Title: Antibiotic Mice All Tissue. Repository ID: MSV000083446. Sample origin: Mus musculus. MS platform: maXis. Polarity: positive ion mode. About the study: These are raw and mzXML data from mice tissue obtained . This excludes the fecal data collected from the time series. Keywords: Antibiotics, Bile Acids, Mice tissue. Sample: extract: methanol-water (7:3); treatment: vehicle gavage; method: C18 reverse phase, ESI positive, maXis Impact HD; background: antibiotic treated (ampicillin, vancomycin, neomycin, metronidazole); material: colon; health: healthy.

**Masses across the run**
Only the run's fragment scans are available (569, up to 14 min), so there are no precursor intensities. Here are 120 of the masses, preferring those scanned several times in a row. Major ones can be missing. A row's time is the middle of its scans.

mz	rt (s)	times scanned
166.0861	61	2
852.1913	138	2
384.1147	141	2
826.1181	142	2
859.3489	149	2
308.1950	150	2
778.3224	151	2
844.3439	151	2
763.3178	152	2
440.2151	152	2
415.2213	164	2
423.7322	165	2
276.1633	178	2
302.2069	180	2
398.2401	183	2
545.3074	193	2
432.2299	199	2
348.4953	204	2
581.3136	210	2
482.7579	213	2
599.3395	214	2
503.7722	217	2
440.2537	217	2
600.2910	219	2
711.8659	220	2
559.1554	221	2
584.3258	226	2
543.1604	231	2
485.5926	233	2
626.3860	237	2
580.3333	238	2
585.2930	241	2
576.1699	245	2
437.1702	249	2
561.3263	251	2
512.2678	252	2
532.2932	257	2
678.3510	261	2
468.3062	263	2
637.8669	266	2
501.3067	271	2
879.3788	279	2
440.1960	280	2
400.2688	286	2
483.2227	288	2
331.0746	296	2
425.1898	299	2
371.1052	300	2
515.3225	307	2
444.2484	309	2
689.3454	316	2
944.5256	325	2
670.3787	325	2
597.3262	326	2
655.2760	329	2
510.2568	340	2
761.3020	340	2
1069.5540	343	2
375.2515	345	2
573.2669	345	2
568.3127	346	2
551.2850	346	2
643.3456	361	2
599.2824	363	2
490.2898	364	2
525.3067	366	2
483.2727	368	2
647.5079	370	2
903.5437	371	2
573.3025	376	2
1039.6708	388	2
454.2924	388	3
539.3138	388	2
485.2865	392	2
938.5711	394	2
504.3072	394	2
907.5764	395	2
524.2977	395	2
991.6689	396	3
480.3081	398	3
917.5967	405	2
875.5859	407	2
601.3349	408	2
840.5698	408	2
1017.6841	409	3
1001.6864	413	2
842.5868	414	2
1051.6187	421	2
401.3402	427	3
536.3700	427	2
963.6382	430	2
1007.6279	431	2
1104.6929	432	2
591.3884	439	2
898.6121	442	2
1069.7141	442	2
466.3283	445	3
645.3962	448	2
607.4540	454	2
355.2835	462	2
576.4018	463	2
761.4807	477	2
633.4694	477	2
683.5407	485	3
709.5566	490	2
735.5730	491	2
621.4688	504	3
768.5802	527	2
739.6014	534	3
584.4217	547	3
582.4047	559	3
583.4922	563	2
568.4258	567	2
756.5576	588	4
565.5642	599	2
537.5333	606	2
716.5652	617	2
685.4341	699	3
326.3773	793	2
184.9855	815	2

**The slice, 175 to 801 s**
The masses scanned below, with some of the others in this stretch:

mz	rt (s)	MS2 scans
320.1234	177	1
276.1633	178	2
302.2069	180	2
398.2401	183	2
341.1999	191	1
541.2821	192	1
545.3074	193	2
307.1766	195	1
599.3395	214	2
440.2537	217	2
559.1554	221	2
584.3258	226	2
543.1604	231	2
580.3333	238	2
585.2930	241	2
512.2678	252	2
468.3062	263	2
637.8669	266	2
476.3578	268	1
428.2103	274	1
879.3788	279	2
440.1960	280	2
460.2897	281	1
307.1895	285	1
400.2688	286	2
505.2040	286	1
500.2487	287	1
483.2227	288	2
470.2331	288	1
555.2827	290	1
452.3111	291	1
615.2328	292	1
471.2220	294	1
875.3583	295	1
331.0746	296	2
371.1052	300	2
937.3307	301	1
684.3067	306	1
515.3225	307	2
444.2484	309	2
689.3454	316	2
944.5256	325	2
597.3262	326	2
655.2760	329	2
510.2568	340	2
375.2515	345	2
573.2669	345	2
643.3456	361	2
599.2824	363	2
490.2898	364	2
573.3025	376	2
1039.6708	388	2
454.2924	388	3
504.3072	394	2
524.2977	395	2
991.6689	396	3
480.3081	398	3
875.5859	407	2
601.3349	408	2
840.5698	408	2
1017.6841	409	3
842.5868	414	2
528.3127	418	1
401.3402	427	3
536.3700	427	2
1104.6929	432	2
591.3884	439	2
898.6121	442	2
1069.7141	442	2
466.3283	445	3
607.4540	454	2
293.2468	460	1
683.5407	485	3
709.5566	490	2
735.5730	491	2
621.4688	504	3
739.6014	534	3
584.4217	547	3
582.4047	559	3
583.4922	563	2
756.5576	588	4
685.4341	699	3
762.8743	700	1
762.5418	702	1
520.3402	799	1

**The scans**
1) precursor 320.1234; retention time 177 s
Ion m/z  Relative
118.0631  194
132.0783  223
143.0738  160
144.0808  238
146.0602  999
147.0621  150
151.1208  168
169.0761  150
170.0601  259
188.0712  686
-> Tentatively O=C(CCC(=O)NC(Cc1c[nH]c2ccccc12)C(=O)O)NO or a related isomer (C15H17N3O5, [M+H]+). Likely class: Carboxylic acids and derivatives.
Assigned peaks:
- m/z 144.0808 C10H10N+ (loss of C5H8N2O5)
- m/z 146.0602 C9H8NO+ (loss of C6H10N2O4)
- m/z 169.0761 C11H9N2+ (loss of C4H9NO5)
- m/z 170.0601 C11H8NO+ (loss of C4H10N2O4)
- m/z 188.0712 C11H10NO2+ (loss of C4H8N2O3)

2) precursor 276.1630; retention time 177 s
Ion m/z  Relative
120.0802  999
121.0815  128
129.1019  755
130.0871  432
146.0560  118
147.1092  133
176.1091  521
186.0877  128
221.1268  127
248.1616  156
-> Unassigned.

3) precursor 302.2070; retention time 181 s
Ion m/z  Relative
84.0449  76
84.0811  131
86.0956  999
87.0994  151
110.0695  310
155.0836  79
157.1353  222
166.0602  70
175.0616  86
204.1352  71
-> C14H28N3O4+; most likely C14H27N3O4 as [M+H]+. No structure assigned.
Assigned peaks:
- m/z 84.0449 C4H6NO+
- m/z 84.0811 C5H10N+
- m/z 86.0956 C5H12N+
- m/z 166.0602 C7H8N3O2+
Structure candidates for C14H27N3O4 [M+H]+, most likely first:
- Leu-Ala-Val, CC(C)CC(N)C(=O)NC(C)C(=O)NC(C(=O)O)C(C)C, p=0.37
- Ile-Ala-Val, CCC(C)C(N)C(=O)NC(C)C(=O)NC(C(=O)O)C(C)C, p=0.11
- Ala-Ile-Val, CCC(C)C(NC(=O)C(C)N)C(=O)NC(C(=O)O)C(C)C, p=0.07
- none of these, p=0.45

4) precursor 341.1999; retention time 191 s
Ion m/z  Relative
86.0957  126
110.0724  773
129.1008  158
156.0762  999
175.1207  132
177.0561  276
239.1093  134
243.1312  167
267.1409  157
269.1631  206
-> Low-mass fragments fit 156.0762 C6H10N3O2+, 86.0957 C5H12N+.

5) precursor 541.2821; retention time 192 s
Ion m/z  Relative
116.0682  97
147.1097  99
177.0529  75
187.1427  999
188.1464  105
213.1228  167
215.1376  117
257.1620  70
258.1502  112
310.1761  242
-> Not annotated.

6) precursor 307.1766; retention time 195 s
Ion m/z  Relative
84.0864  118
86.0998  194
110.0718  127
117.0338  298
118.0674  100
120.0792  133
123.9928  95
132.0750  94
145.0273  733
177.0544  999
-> Best ion formula, uncertain: C15H23N4O3+.
Assigned peaks:
- m/z 110.0718 C5H8N3+ (loss of C10H15NO3)
- m/z 117.0338 C8H5O+ (loss of C7H18N4O2)
- m/z 145.0273 C9H5O2+ (loss of C6H18N4O)
- m/z 177.0544 C10H9O3+ (loss of C5H14N4)
Structure candidates for C15H22N4O3 [M+H]+, most likely first:
- Feruloyl agmatine, COc1cc(C=CC(=O)NCCCCNC(=N)N)ccc1O, p=0.15
- COc1cc(C=CC(=O)NC(N)=NCCCCN)ccc1O, p=0.04
- none of these, p=0.81

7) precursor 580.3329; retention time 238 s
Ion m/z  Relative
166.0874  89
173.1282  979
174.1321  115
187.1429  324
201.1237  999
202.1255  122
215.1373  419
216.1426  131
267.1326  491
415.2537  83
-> Best ion formula, uncertain: C28H46N5O8+. This scan alone may not settle the call.
Assigned peaks:
- m/z 173.1282 C8H17N2O2+
- m/z 201.1237 C9H17N2O3+
- m/z 267.1326 C13H19N2O4+
- m/z 415.2537 C19H35N4O6+ (loss of C9H11NO2)

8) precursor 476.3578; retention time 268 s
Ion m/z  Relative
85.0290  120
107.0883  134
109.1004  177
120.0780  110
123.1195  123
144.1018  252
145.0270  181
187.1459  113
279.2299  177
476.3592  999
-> Low-mass fragments fit 144.1018 C7H14NO2+, 109.1004 C8H13+.

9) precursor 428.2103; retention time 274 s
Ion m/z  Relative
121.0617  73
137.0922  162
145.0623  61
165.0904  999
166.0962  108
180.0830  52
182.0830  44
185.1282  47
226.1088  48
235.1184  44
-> Best ion formula, uncertain: C21H34NO6S+. Likely class: Benzopyrans.
Assigned peaks:
- m/z 165.0904 C10H13O2+
- m/z 180.0830 C10H14NS+

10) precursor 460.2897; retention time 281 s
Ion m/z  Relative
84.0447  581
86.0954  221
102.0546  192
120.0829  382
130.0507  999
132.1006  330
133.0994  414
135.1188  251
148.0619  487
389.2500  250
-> Best ion formula, uncertain: C23H42NO8+. This scan alone may not settle the call.

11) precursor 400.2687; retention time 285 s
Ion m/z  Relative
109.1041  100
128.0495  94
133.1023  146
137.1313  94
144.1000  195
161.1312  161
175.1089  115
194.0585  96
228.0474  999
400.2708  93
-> Best ion formula, uncertain: C21H38NO6+. This scan alone may not settle the call. Some main peaks are unassigned, so the spectrum may be mixed.

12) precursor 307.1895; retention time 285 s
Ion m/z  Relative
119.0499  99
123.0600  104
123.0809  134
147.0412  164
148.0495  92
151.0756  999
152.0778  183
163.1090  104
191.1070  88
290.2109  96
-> Best ion formula, uncertain: C18H27O4+.
Assigned peaks:
- m/z 119.0499 C8H7O+ (loss of C10H20O3)
- m/z 123.0809 C8H11O+ (loss of C10H16O3)
- m/z 151.0756 C9H11O2+ (loss of C9H16O2)
- m/z 191.1070 C12H15O2+ (loss of C6H12O2)

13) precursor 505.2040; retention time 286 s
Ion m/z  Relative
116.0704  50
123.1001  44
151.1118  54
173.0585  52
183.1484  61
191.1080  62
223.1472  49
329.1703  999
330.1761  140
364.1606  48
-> Best ion formula, uncertain: C24H34NaO10+.
Assigned peaks:
- m/z 151.1118 C10H15O+
- m/z 173.0585 C11H9O2+
- m/z 223.1472 C17H19+
- m/z 329.1703 C18H26NaO4+ (loss of C6H8O6)

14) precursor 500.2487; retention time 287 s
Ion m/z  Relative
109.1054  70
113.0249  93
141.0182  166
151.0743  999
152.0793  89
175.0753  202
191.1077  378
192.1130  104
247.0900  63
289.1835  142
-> C24H38NO10+; most likely C24H34O10 as [M+NH4]+. No structure assigned. This scan alone may not settle the call.
Assigned peaks:
- m/z 141.0182 C6H5O4+
- m/z 151.0743 C9H11O2+
- m/z 175.0753 C11H11O2+

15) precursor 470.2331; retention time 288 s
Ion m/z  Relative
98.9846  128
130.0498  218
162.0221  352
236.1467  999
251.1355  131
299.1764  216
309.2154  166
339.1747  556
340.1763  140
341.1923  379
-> Low-mass fragments fit 130.0498 C5H8NO3+.

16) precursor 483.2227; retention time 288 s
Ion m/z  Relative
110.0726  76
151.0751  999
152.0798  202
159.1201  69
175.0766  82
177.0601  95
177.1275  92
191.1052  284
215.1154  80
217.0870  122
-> Appears at about the same time as scan 14, and the two masses fit one molecule, C24H34O10, as [M+NH4]+ there and [M+H]+ here. The ion is then C24H35O10+.
Assigned peaks:
- m/z 151.0751 C9H11O2+
- m/z 177.1275 C12H17O+

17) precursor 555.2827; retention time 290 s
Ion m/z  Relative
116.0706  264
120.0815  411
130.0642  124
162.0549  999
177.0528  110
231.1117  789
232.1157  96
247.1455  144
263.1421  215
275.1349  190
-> C29H39N4O7+; most likely C29H38N4O7 as [M+H]+. No structure assigned.
Assigned peaks:
- m/z 116.0706 C5H10NO2+
- m/z 120.0815 C8H10N+
- m/z 130.0642 C9H8N+
- m/z 162.0549 C9H8NO2+
- m/z 177.0528 C8H7N3O2+•
- m/z 231.1117 C13H15N2O2+
- m/z 263.1421 C19H19O+
- m/z 275.1349 C10H19N4O5+
Structure candidates for C29H38N4O7 [M+H]+, most likely first:
- CC(C)CC(N)C(=O)NC(C(=O)NC(Cc1ccccc1)C(=O)N1CCCC1C(=O)O)C(O)c1ccc(O)cc1 (in silico), p=0.14
- CC(C)CC(NC(=O)C(N)C(O)c1ccc(O)cc1)C(=O)NC(Cc1ccccc1)C(=O)N1CCCC1C(=O)O (in silico), p=0.03
- none of these, p=0.83

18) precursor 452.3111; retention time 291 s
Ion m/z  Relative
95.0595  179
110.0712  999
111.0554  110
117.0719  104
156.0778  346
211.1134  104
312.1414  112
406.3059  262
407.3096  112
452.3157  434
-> C24H42N3O5+; most likely C24H41N3O5 as [M+H]+. No structure assigned.
Assigned peaks:
- m/z 95.0595 C5H7N2+
- m/z 110.0712 C5H8N3+
- m/z 111.0554 C5H7N2O+
- m/z 406.3059 C23H40N3O3+ (loss of CH2O2)
- m/z 452.3157 C24H42N3O5+ precursor
Structure candidates for C24H41N3O5 [M+H]+, most likely first:
- O=C(O)CCCCCCCCCCCCCCCCC(=O)NC(Cc1cnc[nH]1)C(=O)O (in silico), p=0.12
- none of these, p=0.88

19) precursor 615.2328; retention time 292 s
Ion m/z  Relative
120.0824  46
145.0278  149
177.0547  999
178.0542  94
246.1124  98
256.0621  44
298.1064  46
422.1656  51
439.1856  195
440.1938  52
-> Best ion formula, uncertain: C34H35N2O9+.
Assigned peaks:
- m/z 145.0278 C9H5O2+
- m/z 177.0547 C10H9O3+
- m/z 246.1124 C14H16NO3+
- m/z 298.1064 C17H16NO4+
- m/z 439.1856 C24H27N2O6+ (loss of C10H8O3)

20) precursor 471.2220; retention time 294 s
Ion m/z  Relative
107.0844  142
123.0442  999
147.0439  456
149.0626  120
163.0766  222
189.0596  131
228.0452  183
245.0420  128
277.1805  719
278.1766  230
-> Best ion formula, uncertain: C23H35O10+. This scan alone may not settle the call.
Assigned peaks:
- m/z 107.0844 C8H11+
- m/z 123.0442 C7H7O2+
- m/z 147.0439 C9H7O2+
- m/z 277.1805 C17H25O3+ (loss of C6H10O7)

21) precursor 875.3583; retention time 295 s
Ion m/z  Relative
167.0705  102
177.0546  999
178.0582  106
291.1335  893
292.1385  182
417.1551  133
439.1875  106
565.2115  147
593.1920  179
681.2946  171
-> Best ion formula, uncertain: C46H55N2O15+.
Assigned peaks:
- m/z 167.0705 C9H11O3+
- m/z 177.0546 C10H9O3+
- m/z 291.1335 C15H19N2O4+
- m/z 417.1551 C22H25O8+
- m/z 439.1875 C24H27N2O6+
- m/z 565.2115 C24H37O15+
- m/z 593.1920 C34H29N2O8+
- m/z 681.2946 C43H41N2O6+

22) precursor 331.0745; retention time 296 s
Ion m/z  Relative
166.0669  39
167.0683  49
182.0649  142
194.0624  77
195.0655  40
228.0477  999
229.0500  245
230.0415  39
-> Best ion formula, uncertain: C16H15N2O4S+.
Assigned peaks:
- m/z 194.0624 C10H12NOS+ (loss of C6H3NO3)
- m/z 195.0655 C10H11O4+ (loss of C6H4N2S)
- m/z 228.0477 C13H10NOS+ (loss of C3H5NO3)

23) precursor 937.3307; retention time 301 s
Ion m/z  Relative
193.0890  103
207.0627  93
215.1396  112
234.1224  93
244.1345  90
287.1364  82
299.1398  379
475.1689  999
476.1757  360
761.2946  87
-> Tentatively Bilirubin diglucuronide, C=CC1=C(C)C(=Cc2[nH]c(Cc3[nH]c(C=C4NC(=O)C(C)=C4C=C)c(C)c3CCC(=O)OC3OC(C(=O)O)C(O)C(O)C3O)c(CCC(=O)OC3OC(C(=O)O)C(O)C(O)C3O)c2C)NC1=O or a related isomer (C45H52N4O18, [M+H]+). Likely class: Tetrapyrroles and derivatives.
Assigned peaks:
- m/z 193.0890 C14H11N+•
- m/z 215.1396 C10H19N2O3+
- m/z 234.1224 C12H16N3O2+
- m/z 299.1398 C17H19N2O3+
Structure candidates for C45H52N4O18 [M+H]+, most likely first:
- Bilirubin diglucuronide, C=CC1=C(C)C(=Cc2[nH]c(Cc3[nH]c(C=C4NC(=O)C(C)=C4C=C)c(C)c3CCC(=O)OC3OC(C(=O)O)C(O)C(O)C3O)c(CCC(=O)OC3OC(C(=O)O)C(O)C(O)C3O)c2C)NC1=O, p=0.34
- C=CC1=C(C)C(=Cc2[nH]c(Cc3[nH]c(C=C4NC(=O)C(C)=C4C=C)c(C)c3CCC(=O)OC3C(O)C(O)OC(C(=O)O)C3O)c(CCC(=O)OC3C(O)C(O)OC(C(=O)O)C3O)c2C)NC1=O, p=0.03
- none of these, p=0.63

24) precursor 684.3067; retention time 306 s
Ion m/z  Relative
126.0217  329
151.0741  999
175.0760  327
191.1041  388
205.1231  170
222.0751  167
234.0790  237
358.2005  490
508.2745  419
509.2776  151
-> Best ion formula, uncertain: C33H50NO12S+.
Assigned peaks:
- m/z 126.0217 C2H8NO3S+
- m/z 151.0741 C9H11O2+
- m/z 175.0760 C11H11O2+
- m/z 222.0751 C11H12NO4+
- m/z 234.0790 C9H16NO4S+
- m/z 358.2005 C21H28NO4+
- m/z 508.2745 C23H42NO11+ (loss of C10H8OS)
Structure candidates for C33H49NO12S [M+H]+, most likely first:
- CC(=CCCC1(C)CCc2cc(OC3OC(C(=O)O)C(O)C(O)C3O)c(C)c(C)c2O1)CCC=C(C)CCC(=O)NCCS(=O)(=O)O (in silico), p=0.14
- none of these, p=0.86

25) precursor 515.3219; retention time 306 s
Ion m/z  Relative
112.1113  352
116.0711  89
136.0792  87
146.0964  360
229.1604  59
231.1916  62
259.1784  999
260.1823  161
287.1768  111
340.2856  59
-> Best ion formula, uncertain: C28H43N4O5+.
Assigned peaks:
- m/z 112.1113 C7H14N+
- m/z 116.0711 C5H10NO2+
- m/z 146.0964 C10H12N+
- m/z 340.2856 C20H38NO3+ (loss of C8H5N3O2)
Structure candidates for C28H42N4O5 [M+H]+, most likely first:
- CC(C)CC1NCCN(C(Cc2ccccc2)C(=O)N2CCC(CC(N)=O)C2C(=O)OC(C)(C)C)C1=O, p=0.20
- none of these, p=0.80

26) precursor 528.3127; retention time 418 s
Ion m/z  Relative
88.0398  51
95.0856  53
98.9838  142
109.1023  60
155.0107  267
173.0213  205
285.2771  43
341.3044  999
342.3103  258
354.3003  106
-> Low-mass fragments fit 95.0856 C7H11+, 88.0398 C3H6NO2+.

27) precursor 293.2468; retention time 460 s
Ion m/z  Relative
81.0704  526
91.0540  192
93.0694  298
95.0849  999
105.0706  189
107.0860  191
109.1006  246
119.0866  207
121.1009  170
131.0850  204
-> A weak lead: FA 18:3 methyl ester, C19H32O2, [M+H]+.
Assigned peaks:
- m/z 81.0704 C6H9+
- m/z 91.0540 C7H7+
- m/z 93.0694 C7H9+
- m/z 95.0849 C7H11+ (loss of C12H22O2)
- m/z 105.0706 C8H9+ (loss of C11H24O2)
- m/z 107.0860 C8H11+ (loss of C11H22O2)
- m/z 109.1006 C8H13+ (loss of C11H20O2)
- m/z 121.1009 C9H13+ (loss of C10H20O2)
- m/z 131.0850 C10H11+

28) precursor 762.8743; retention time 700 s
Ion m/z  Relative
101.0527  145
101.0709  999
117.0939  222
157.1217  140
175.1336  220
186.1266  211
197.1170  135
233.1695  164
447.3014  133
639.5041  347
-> Low-mass fragments fit 101.0709 C4H9N2O+.

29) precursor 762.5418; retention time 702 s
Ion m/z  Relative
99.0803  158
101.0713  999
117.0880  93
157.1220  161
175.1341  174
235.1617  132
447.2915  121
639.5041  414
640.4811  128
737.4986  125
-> Best ion formula, uncertain: C44H77NO7P+.

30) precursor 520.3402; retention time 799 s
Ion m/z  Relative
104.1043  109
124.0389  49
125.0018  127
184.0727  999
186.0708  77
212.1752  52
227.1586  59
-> C26H51NO7P+; most likely C26H50NO7P as [M+H]+. No structure assigned. Likely class: Glycerophospholipids.
Assigned peaks:
- m/z 124.0389 C6H6NO2+
- m/z 184.0727 C5H15NO4P+

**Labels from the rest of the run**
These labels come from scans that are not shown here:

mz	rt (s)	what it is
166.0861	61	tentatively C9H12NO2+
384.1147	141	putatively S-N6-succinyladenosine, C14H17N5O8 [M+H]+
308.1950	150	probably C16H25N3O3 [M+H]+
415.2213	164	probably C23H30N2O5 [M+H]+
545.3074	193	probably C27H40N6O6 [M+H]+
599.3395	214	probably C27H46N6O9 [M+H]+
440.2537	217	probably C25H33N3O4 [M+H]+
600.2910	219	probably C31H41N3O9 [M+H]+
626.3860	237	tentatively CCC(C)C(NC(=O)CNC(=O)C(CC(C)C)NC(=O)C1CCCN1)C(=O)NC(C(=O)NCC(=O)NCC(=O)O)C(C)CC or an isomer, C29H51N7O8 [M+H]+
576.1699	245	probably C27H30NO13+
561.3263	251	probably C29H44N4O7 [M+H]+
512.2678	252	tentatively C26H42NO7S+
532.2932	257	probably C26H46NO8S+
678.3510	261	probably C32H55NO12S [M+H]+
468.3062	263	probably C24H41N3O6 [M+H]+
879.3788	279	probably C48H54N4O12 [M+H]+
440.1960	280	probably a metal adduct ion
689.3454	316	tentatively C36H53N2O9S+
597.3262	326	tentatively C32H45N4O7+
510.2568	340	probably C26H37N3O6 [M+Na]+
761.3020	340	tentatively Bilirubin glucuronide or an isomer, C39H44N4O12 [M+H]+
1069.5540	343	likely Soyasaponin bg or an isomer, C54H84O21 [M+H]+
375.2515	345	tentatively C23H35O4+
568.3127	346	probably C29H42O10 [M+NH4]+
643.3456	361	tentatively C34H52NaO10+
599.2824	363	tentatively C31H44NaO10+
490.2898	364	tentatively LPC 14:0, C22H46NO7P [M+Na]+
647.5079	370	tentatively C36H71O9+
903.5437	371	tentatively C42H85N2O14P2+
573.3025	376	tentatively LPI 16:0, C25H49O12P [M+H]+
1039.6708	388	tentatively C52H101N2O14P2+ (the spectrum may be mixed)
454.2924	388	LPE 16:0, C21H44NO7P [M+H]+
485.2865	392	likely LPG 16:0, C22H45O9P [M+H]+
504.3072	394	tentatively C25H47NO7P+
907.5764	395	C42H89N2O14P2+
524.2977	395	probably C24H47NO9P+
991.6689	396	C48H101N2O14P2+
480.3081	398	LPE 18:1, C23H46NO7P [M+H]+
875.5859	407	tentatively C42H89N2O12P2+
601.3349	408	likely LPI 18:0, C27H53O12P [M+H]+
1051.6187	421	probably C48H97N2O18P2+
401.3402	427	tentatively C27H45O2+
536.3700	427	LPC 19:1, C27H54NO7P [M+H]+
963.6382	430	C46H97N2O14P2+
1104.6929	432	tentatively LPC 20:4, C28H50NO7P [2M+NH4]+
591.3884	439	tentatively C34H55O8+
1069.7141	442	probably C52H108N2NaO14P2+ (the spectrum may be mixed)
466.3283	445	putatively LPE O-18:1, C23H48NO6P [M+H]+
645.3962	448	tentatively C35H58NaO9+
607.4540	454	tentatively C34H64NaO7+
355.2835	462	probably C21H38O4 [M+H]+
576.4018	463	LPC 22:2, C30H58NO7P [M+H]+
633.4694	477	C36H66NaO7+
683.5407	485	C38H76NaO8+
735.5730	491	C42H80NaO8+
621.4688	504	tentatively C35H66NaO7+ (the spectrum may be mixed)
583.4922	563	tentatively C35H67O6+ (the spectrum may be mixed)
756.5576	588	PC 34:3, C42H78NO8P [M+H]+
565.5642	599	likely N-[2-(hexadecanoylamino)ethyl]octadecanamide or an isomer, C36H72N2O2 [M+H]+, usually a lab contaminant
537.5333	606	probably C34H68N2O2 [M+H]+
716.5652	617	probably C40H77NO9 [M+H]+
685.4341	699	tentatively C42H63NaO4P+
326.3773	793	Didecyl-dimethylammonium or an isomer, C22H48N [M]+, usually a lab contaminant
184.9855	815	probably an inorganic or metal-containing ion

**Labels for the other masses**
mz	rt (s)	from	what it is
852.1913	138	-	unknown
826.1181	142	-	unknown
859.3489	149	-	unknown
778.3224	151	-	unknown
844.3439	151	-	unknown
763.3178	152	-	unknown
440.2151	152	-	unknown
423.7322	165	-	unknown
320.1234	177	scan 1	tentatively O=C(CCC(=O)NC(Cc1c[nH]c2ccccc12)C(=O)O)NO or an isomer, C15H17N3O5 [M+H]+
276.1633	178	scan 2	unknown
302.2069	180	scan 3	probably C14H27N3O4 [M+H]+
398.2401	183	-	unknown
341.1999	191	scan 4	unknown
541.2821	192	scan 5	unknown
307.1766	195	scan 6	tentatively C15H23N4O3+
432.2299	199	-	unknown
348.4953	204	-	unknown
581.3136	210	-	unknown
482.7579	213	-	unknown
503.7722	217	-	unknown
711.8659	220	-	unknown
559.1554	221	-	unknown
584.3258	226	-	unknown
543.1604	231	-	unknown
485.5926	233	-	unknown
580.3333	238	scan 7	tentatively C28H46N5O8+
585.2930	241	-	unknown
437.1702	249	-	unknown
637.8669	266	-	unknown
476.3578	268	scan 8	unknown
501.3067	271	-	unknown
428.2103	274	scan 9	tentatively C21H34NO6S+
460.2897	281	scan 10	tentatively C23H42NO8+
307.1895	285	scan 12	tentatively C18H27O4+
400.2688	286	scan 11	tentatively C21H38NO6+ (the spectrum may be mixed)
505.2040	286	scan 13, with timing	probably [M+Na]+ of the molecule that gives 483.2227 (C24H34O10)
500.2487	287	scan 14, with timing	probably [M+NH4]+ of the molecule that gives 483.2227 (C24H34O10)
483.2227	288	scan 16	probably C24H34O10 [M+H]+
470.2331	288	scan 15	unknown
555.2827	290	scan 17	probably C29H38N4O7 [M+H]+
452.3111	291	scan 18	probably C24H41N3O5 [M+H]+
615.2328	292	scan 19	tentatively C34H35N2O9+
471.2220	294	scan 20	tentatively C23H35O10+
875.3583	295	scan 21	tentatively C46H55N2O15+
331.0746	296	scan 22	tentatively C16H15N2O4S+
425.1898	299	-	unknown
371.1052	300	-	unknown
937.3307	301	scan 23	tentatively Bilirubin diglucuronide or an isomer, C45H52N4O18 [M+H]+
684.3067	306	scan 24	tentatively C33H50NO12S+
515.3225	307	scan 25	tentatively C28H43N4O5+
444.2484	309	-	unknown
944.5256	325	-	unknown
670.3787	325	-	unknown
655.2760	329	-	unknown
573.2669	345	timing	probably [M+Na]+ of the molecule that gives 568.3127 (C29H42O10)
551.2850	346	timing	probably [M+H]+ of the molecule that gives 568.3127 (C29H42O10)
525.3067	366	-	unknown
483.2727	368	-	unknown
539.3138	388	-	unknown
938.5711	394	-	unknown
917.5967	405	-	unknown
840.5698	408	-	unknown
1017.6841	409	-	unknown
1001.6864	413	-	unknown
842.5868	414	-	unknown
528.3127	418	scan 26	unknown
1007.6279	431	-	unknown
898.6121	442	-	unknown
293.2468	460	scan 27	tentatively FA 18:3 methyl ester, C19H32O2 [M+H]+
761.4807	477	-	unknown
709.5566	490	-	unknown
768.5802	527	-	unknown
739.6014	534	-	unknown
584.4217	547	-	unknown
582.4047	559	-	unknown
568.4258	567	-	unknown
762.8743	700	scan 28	unknown
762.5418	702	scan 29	tentatively C44H77NO7P+
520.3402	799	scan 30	probably C26H50NO7P [M+H]+

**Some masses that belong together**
- At 288 s, 3 masses probably come from one molecule, C24H34O10: 483.2227 [M+H]+, 505.2040 [M+Na]+ and 500.2487 [M+NH4]+.
- At 346 s, 3 masses probably come from one molecule, C29H42O10: 568.3127 [M+NH4]+, 551.2850 [M+H]+ and 573.2669 [M+Na]+.